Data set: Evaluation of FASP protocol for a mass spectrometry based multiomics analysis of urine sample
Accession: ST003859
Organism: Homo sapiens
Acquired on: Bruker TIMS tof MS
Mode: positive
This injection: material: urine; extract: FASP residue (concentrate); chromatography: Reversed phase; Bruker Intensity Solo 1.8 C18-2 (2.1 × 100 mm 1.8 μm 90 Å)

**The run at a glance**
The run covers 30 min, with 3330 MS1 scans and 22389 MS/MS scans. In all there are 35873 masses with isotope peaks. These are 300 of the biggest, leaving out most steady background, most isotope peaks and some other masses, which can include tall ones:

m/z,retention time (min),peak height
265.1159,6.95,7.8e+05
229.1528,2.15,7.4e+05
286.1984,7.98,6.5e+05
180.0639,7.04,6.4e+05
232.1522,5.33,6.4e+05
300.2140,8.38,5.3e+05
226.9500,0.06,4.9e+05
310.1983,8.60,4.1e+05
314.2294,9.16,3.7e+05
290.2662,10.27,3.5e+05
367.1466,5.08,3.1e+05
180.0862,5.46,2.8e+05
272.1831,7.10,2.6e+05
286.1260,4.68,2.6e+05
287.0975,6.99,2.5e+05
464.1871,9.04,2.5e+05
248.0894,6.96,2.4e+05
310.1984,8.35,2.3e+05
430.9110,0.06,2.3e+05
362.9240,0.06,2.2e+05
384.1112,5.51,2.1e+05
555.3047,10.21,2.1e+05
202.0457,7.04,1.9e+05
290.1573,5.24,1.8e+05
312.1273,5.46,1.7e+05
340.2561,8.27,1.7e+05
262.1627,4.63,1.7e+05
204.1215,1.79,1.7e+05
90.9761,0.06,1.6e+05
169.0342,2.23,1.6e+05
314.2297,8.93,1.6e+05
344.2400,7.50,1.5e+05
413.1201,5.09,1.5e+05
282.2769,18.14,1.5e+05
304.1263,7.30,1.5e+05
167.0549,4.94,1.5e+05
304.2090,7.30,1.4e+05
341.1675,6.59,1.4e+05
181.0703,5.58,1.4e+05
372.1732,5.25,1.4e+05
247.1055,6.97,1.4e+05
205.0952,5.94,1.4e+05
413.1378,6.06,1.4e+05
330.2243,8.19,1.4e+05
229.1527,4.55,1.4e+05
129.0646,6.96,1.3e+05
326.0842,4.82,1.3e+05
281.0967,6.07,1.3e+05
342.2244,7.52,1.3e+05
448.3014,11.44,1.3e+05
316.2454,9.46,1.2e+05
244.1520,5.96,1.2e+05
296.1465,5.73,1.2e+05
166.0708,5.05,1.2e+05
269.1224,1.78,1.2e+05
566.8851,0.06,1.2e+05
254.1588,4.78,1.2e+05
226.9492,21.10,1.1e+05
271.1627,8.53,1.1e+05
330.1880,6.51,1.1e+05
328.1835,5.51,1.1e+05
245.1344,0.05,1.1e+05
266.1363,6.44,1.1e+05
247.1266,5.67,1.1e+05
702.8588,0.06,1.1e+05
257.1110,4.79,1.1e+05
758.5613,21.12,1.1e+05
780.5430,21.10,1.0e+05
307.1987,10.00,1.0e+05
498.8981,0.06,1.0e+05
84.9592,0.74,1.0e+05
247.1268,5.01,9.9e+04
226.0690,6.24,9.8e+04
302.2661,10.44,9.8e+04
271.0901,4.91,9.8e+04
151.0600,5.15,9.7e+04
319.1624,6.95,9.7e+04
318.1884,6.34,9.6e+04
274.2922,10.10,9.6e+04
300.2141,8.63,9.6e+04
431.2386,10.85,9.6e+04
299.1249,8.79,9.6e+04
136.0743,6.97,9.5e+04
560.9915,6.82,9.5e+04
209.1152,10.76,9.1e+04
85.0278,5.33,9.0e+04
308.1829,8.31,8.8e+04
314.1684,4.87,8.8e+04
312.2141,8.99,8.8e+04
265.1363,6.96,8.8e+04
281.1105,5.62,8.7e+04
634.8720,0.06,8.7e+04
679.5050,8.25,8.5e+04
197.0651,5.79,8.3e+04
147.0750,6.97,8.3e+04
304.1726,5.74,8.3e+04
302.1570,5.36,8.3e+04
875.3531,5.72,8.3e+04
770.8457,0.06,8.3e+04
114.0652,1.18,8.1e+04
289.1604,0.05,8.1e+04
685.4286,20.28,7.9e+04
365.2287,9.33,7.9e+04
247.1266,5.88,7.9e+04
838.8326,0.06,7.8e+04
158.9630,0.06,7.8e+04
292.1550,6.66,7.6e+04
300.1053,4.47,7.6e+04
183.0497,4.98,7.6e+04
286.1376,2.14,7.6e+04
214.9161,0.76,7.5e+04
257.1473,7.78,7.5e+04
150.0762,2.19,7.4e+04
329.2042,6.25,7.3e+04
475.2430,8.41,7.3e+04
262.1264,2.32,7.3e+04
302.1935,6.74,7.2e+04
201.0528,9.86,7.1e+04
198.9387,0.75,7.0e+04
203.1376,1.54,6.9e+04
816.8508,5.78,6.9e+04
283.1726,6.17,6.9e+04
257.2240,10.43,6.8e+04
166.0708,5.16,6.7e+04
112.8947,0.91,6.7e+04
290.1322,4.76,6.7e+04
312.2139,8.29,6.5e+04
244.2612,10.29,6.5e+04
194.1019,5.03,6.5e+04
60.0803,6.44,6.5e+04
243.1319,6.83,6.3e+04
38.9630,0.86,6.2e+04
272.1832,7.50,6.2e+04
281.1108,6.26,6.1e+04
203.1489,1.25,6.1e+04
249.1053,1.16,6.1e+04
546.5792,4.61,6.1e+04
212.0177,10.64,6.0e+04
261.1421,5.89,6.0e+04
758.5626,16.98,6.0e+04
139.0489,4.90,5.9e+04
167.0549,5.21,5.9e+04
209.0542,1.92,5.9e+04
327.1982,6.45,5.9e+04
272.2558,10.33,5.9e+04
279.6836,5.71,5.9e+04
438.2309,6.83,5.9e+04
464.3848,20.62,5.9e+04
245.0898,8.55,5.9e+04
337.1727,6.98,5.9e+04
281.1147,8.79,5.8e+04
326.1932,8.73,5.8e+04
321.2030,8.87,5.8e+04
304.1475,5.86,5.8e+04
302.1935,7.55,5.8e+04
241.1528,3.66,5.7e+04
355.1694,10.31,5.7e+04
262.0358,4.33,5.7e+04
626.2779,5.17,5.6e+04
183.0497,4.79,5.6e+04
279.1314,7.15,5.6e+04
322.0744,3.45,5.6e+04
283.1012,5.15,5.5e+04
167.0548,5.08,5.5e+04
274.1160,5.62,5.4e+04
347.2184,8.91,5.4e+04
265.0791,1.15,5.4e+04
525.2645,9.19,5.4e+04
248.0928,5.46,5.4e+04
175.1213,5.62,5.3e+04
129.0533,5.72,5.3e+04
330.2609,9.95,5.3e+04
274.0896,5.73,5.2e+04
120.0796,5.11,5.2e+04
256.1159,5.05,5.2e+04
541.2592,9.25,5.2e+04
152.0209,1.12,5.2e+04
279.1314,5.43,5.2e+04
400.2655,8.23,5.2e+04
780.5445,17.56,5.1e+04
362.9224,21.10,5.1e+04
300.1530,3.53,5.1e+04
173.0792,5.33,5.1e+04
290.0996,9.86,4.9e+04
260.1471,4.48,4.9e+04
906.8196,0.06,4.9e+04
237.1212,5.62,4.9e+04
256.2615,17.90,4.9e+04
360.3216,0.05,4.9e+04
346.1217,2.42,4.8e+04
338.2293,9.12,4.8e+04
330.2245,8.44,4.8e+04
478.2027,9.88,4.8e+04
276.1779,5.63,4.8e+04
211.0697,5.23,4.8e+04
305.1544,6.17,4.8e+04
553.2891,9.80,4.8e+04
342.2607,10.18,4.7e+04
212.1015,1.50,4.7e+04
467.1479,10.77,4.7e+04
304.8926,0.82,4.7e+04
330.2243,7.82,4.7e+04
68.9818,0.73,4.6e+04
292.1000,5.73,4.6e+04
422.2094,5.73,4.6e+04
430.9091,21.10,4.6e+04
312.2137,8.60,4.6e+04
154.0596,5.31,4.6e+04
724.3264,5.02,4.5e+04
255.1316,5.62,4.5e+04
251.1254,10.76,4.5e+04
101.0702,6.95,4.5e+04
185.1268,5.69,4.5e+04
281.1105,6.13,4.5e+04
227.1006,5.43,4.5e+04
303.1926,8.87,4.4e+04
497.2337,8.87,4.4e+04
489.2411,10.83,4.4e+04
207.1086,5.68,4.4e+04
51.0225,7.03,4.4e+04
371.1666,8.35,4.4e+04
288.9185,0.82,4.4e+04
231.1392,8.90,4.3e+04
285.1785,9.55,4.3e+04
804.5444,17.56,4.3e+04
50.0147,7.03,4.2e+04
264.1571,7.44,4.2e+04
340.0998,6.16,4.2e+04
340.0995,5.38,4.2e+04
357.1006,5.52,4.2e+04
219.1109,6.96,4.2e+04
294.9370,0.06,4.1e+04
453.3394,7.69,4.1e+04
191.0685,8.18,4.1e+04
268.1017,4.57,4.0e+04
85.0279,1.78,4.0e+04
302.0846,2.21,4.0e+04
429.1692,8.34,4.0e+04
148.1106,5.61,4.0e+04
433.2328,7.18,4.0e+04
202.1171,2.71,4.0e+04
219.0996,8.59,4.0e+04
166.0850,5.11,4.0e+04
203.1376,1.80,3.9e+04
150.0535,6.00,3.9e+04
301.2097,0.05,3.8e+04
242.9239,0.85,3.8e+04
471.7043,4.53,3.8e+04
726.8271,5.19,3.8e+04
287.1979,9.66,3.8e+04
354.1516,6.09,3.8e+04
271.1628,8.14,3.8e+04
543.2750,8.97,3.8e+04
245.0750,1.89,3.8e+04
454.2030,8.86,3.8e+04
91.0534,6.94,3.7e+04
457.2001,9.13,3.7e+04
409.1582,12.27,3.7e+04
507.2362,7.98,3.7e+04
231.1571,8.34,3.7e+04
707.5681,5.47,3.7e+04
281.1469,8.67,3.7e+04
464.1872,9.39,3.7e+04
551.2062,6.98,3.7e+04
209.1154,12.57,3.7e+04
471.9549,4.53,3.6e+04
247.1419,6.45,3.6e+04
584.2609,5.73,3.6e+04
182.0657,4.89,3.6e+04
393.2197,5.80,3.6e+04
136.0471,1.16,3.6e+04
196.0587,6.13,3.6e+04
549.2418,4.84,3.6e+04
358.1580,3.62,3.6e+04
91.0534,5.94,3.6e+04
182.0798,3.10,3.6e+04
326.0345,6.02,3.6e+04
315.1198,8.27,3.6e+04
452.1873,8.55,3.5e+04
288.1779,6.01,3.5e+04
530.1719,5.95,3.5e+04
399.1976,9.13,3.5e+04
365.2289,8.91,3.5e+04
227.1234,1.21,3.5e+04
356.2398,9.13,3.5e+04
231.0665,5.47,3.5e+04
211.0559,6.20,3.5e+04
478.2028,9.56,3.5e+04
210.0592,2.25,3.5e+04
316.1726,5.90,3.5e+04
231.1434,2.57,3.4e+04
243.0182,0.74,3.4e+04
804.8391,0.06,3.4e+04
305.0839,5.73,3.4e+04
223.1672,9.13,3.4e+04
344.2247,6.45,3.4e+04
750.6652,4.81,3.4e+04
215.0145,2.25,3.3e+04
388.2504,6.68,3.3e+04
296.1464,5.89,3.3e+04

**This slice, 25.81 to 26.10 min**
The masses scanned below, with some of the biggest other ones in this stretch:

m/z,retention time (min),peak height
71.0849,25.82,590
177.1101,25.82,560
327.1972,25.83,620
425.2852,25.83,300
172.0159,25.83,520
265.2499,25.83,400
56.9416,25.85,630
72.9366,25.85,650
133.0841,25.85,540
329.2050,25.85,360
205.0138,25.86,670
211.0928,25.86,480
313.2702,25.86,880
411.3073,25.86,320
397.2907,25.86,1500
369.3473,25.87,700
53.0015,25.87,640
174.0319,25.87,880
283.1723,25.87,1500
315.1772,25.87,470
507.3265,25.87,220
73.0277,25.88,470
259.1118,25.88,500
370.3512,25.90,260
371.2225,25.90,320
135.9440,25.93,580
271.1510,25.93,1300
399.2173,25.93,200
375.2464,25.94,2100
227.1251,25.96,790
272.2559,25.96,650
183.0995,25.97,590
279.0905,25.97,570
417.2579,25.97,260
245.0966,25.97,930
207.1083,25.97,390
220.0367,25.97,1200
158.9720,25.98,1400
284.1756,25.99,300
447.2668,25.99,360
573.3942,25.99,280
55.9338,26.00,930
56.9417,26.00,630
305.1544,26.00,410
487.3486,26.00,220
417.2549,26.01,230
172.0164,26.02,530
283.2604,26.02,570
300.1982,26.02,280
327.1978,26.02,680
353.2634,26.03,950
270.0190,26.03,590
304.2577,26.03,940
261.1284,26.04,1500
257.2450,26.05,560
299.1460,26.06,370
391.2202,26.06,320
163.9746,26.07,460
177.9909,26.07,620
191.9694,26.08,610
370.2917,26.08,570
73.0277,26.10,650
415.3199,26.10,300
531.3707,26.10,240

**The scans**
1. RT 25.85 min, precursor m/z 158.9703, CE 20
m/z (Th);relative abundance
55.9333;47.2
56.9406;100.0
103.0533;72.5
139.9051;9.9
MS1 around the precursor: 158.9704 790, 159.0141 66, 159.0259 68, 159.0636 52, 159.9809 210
Likely inorganic or metal-containing ion.

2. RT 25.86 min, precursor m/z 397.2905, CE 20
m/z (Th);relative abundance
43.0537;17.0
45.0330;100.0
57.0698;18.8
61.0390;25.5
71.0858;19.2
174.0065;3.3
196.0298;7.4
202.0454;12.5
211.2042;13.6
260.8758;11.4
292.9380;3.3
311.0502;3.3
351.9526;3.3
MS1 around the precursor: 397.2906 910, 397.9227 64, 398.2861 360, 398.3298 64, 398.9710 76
Low-mass fragments fit 57.0698 C4H9+, 45.0330 C2H5O+, 43.0537 C3H7+.

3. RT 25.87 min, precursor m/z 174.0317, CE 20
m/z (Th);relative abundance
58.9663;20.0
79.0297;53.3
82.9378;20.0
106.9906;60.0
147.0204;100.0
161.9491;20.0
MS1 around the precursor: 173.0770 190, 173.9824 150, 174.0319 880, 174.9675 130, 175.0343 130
Ion formula probably C5H8N3O2S+.
Possible structures for C5H7N3O2S [M+H]+ (probability):
- Tiazotic acid, Cc1nc(SCC(=O)O)n[nH]1 (10%)
- not listed (90%)
Peak assignments:
- 147.0204 = C4H7N2O2S+ loss of HCN

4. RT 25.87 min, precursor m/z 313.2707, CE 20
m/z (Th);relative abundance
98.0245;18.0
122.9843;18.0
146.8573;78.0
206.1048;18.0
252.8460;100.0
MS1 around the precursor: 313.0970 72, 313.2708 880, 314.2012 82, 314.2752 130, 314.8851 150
Ion formula probably C19H37O3+. This scan alone may not settle the call. Much of the strong signal is not assigned to this ion.

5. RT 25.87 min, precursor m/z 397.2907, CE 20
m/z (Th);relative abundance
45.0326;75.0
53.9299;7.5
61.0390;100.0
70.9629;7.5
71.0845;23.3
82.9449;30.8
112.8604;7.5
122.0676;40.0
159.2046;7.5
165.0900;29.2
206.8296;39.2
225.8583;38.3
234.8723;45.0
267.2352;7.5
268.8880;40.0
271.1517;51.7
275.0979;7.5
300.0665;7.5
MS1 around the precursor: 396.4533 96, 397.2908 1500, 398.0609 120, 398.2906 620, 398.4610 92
Low-mass fragments fit 165.0900 C10H13O2+, 71.0845 C5H11+.

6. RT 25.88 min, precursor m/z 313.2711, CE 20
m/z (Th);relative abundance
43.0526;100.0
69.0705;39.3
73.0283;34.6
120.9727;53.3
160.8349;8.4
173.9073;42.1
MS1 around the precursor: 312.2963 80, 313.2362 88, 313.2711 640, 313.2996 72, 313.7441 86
Ion formula probably C19H37O3+. This scan alone may not settle the call. Much of the strong signal is not assigned to this ion.

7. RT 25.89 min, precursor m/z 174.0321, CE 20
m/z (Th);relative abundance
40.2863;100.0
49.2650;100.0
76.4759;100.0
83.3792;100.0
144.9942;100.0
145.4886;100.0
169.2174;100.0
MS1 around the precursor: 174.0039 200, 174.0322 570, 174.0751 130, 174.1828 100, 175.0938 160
Likely inorganic or metal-containing ion. This scan alone may not settle the call.

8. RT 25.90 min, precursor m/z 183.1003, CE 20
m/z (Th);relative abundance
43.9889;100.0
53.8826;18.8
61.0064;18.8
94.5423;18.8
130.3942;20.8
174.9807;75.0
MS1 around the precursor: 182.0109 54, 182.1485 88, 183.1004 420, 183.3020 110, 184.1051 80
Ion formula probably C10H15O3+. This scan alone may not settle the call. Much of the strong signal is not assigned to this ion.

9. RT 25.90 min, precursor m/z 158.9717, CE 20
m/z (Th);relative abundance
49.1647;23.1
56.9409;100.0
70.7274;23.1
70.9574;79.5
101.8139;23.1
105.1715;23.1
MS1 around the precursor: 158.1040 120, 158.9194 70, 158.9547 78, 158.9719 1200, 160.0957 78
Likely inorganic or metal-containing ion. This scan alone may not settle the call.

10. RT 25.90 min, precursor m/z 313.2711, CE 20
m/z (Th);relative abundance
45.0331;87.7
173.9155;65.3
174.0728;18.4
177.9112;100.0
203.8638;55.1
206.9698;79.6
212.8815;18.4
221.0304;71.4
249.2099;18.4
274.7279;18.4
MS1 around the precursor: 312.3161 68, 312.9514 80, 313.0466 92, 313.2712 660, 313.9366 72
Ion formula probably C19H37O3+. This scan alone may not settle the call. Much of the strong signal is not assigned to this ion.

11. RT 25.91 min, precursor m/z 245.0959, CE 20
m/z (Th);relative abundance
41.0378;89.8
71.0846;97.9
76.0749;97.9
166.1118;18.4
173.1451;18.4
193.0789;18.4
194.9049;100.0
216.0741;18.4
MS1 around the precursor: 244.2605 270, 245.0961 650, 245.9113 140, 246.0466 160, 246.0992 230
Low-mass fragments fit 76.0749 C3H10NO+, 71.0846 C5H11+, 41.0378 C3H5+.

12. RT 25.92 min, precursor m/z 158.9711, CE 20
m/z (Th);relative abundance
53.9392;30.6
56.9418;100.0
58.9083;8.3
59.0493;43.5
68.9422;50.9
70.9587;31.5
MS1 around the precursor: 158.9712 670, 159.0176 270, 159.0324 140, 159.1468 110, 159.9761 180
Likely inorganic or metal-containing ion.

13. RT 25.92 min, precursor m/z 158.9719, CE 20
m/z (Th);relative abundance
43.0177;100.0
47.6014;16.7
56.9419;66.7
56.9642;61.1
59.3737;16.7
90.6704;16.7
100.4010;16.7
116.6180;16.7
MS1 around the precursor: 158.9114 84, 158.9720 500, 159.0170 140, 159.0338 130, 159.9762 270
Likely inorganic or metal-containing ion. This scan alone may not settle the call.

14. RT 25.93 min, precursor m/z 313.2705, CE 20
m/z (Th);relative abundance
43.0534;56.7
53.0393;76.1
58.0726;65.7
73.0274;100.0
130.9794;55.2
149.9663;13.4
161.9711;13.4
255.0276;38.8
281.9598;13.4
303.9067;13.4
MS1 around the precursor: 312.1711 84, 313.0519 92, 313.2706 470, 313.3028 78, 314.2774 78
Ion formula probably C19H37O3+.

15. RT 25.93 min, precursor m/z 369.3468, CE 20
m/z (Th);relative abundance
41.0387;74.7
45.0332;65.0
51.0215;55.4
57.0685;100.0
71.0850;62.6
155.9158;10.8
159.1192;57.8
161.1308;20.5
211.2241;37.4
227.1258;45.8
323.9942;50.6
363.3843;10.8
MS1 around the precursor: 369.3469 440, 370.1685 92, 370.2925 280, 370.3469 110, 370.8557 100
Low-mass fragments fit 161.1308 C12H17+, 71.0850 C5H11+, 45.0332 C2H5O+, 41.0387 C3H5+. The spectrum may be mixed.

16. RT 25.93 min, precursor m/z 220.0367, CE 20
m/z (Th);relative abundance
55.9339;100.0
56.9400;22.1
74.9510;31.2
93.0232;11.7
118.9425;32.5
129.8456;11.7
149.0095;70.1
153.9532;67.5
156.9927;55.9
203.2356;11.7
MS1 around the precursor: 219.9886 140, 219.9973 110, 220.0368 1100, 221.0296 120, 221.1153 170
Likely inorganic or metal-containing ion.

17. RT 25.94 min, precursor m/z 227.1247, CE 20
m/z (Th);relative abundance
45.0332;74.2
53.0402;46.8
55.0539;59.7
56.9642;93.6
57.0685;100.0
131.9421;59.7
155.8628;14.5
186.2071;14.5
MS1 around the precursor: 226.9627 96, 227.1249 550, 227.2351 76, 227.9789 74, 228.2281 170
Ion formula probably C12H19O4+. This scan alone may not settle the call.
Possible structures for C12H18O4 [M+H]+ (probability):
- Dibutyl squarate, CCCCOc1c(OCCCC)c(=O)c1=O (13%)
- not listed (87%)
Peak assignments:
- 57.0685 = C4H9+ loss of C8H10O4
- 55.0539 = C4H7+ loss of C8H12O4
- 45.0332 = C2H5O+ loss of C10H14O3

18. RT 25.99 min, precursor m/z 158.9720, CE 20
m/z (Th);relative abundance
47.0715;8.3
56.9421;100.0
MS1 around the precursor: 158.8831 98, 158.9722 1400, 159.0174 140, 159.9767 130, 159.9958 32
Reads as iron adduct ion (FeC4H7O3+). This scan alone may not settle the call.

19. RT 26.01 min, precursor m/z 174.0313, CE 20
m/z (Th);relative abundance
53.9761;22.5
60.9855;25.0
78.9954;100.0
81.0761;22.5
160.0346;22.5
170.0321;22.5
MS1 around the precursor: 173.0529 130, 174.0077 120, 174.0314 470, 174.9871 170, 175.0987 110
Ion formula probably C5H8N3O2S+.
Possible structures for C5H7N3O2S [M+H]+ (probability):
- Tiazotic acid, Cc1nc(SCC(=O)O)n[nH]1 (46%)
- not listed (54%)

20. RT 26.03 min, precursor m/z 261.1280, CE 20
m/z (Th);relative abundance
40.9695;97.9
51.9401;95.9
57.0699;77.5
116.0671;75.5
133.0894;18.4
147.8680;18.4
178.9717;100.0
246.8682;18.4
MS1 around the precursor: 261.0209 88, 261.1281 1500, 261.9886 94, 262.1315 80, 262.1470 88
Composition C10H22NaO6+; not identified further. Another ion of the same compound would help confirm this. Much of the strong signal is not assigned to this ion.

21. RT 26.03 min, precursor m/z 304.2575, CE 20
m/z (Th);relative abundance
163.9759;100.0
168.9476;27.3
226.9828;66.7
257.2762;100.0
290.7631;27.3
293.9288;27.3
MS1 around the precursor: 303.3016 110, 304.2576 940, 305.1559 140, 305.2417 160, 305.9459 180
Ion formula probably C18H35NNaO+. Another ion of the same compound would help confirm this. Much of the strong signal is not assigned to this ion.

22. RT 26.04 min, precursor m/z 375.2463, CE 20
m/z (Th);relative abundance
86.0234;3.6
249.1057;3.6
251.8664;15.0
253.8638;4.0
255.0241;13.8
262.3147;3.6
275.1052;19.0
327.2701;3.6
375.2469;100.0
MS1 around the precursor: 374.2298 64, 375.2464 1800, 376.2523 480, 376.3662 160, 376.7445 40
Ion formula probably C21H36NaO4+. Another ion of the same compound would help confirm this.

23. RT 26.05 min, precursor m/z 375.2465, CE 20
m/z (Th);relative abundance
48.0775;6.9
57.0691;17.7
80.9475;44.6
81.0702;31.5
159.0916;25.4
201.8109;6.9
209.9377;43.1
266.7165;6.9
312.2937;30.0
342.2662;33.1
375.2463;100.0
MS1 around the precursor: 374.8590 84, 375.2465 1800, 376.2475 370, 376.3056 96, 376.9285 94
Ion formula probably C21H36NaO4+. Another ion of the same compound would help confirm this. Much of the strong signal is not assigned to this ion.

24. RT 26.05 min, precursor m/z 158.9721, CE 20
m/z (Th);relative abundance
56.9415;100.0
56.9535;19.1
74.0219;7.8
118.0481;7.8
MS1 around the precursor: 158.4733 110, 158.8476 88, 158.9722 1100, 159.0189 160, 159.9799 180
Likely inorganic or metal-containing ion.

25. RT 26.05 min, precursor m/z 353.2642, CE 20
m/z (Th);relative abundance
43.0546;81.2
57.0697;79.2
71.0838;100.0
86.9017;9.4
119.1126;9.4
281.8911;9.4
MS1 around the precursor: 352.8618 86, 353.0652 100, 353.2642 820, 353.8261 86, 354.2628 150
Ion formula probably C21H37O4+. Another ion of the same compound would help confirm this.
Peak assignments:
- 57.0697 = C4H9+
- 43.0546 = C3H7+

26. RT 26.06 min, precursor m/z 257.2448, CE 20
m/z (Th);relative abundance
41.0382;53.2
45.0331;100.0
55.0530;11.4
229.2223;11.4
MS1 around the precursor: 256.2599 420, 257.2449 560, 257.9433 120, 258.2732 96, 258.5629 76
Ion formula probably C16H33O2+.
Peak assignments:
- 55.0530 = C4H7+
- 45.0331 = C2H5O+
- 41.0382 = C3H5+

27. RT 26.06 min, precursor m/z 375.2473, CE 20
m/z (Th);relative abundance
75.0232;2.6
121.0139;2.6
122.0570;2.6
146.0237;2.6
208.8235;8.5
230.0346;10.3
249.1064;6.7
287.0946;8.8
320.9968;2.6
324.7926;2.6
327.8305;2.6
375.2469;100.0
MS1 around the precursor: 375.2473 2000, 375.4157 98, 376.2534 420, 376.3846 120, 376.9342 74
Ion formula probably C21H36NaO4+. Another ion of the same compound would help confirm this.

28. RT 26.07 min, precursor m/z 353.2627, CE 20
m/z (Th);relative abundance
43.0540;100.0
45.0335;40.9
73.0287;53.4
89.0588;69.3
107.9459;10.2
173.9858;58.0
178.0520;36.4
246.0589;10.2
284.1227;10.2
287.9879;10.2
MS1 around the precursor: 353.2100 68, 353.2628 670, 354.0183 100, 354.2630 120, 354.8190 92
Low-mass fragments fit 89.0588 C4H9O2+, 45.0335 C2H5O+, 43.0540 C3H7+. Often a marker: 89.0588 (polyethylene glycol unit); isomers are possible.

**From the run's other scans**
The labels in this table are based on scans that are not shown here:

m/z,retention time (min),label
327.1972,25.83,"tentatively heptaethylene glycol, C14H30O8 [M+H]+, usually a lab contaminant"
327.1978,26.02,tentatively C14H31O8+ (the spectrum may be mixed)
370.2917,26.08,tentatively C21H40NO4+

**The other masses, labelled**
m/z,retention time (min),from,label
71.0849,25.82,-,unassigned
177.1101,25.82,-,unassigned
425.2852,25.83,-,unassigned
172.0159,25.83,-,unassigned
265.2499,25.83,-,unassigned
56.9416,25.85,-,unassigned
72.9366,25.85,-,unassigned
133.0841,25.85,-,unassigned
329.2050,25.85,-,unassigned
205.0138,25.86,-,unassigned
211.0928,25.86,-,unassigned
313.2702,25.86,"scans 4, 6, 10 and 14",tentatively C19H37O3+ (the spectrum may be mixed)
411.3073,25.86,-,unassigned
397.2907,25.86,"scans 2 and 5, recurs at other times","unassigned (perhaps background, or a peak's tail)"
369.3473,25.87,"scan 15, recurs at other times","unassigned (perhaps background, or a peak's tail)"
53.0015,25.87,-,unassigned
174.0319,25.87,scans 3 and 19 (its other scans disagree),tentatively C5H8N3O2S+
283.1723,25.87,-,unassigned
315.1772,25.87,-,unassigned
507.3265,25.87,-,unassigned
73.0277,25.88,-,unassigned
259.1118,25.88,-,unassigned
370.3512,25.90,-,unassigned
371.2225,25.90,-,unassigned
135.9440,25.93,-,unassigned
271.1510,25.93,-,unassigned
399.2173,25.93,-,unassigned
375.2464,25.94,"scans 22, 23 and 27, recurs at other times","tentatively C21H36NaO4+ (perhaps background, or a peak's tail)"
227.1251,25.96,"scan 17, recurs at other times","tentatively C12H19O4+ (perhaps background, or a peak's tail)"
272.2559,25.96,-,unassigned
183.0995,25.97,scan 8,tentatively C10H15O3+ (the spectrum may be mixed)
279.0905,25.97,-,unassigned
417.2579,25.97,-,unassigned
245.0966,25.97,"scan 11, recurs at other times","unassigned (perhaps background, or a peak's tail)"
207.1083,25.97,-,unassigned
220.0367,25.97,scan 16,probably an inorganic or metal-containing ion
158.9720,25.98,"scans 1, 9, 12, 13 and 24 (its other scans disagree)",probably an inorganic or metal-containing ion
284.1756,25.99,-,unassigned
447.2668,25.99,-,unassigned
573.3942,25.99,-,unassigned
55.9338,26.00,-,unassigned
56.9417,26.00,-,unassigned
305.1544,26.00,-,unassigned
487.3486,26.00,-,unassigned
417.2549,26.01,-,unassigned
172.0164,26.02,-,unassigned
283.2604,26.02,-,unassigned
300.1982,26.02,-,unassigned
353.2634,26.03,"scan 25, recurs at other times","tentatively C21H37O4+ (perhaps background, or a peak's tail)"
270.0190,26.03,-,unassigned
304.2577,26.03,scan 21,tentatively C18H35NNaO+ (the spectrum may be mixed)
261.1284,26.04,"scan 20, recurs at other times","probably C10H22NaO6+ (the spectrum may be mixed) (perhaps background, or a peak's tail)"
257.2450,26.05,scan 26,tentatively C16H33O2+
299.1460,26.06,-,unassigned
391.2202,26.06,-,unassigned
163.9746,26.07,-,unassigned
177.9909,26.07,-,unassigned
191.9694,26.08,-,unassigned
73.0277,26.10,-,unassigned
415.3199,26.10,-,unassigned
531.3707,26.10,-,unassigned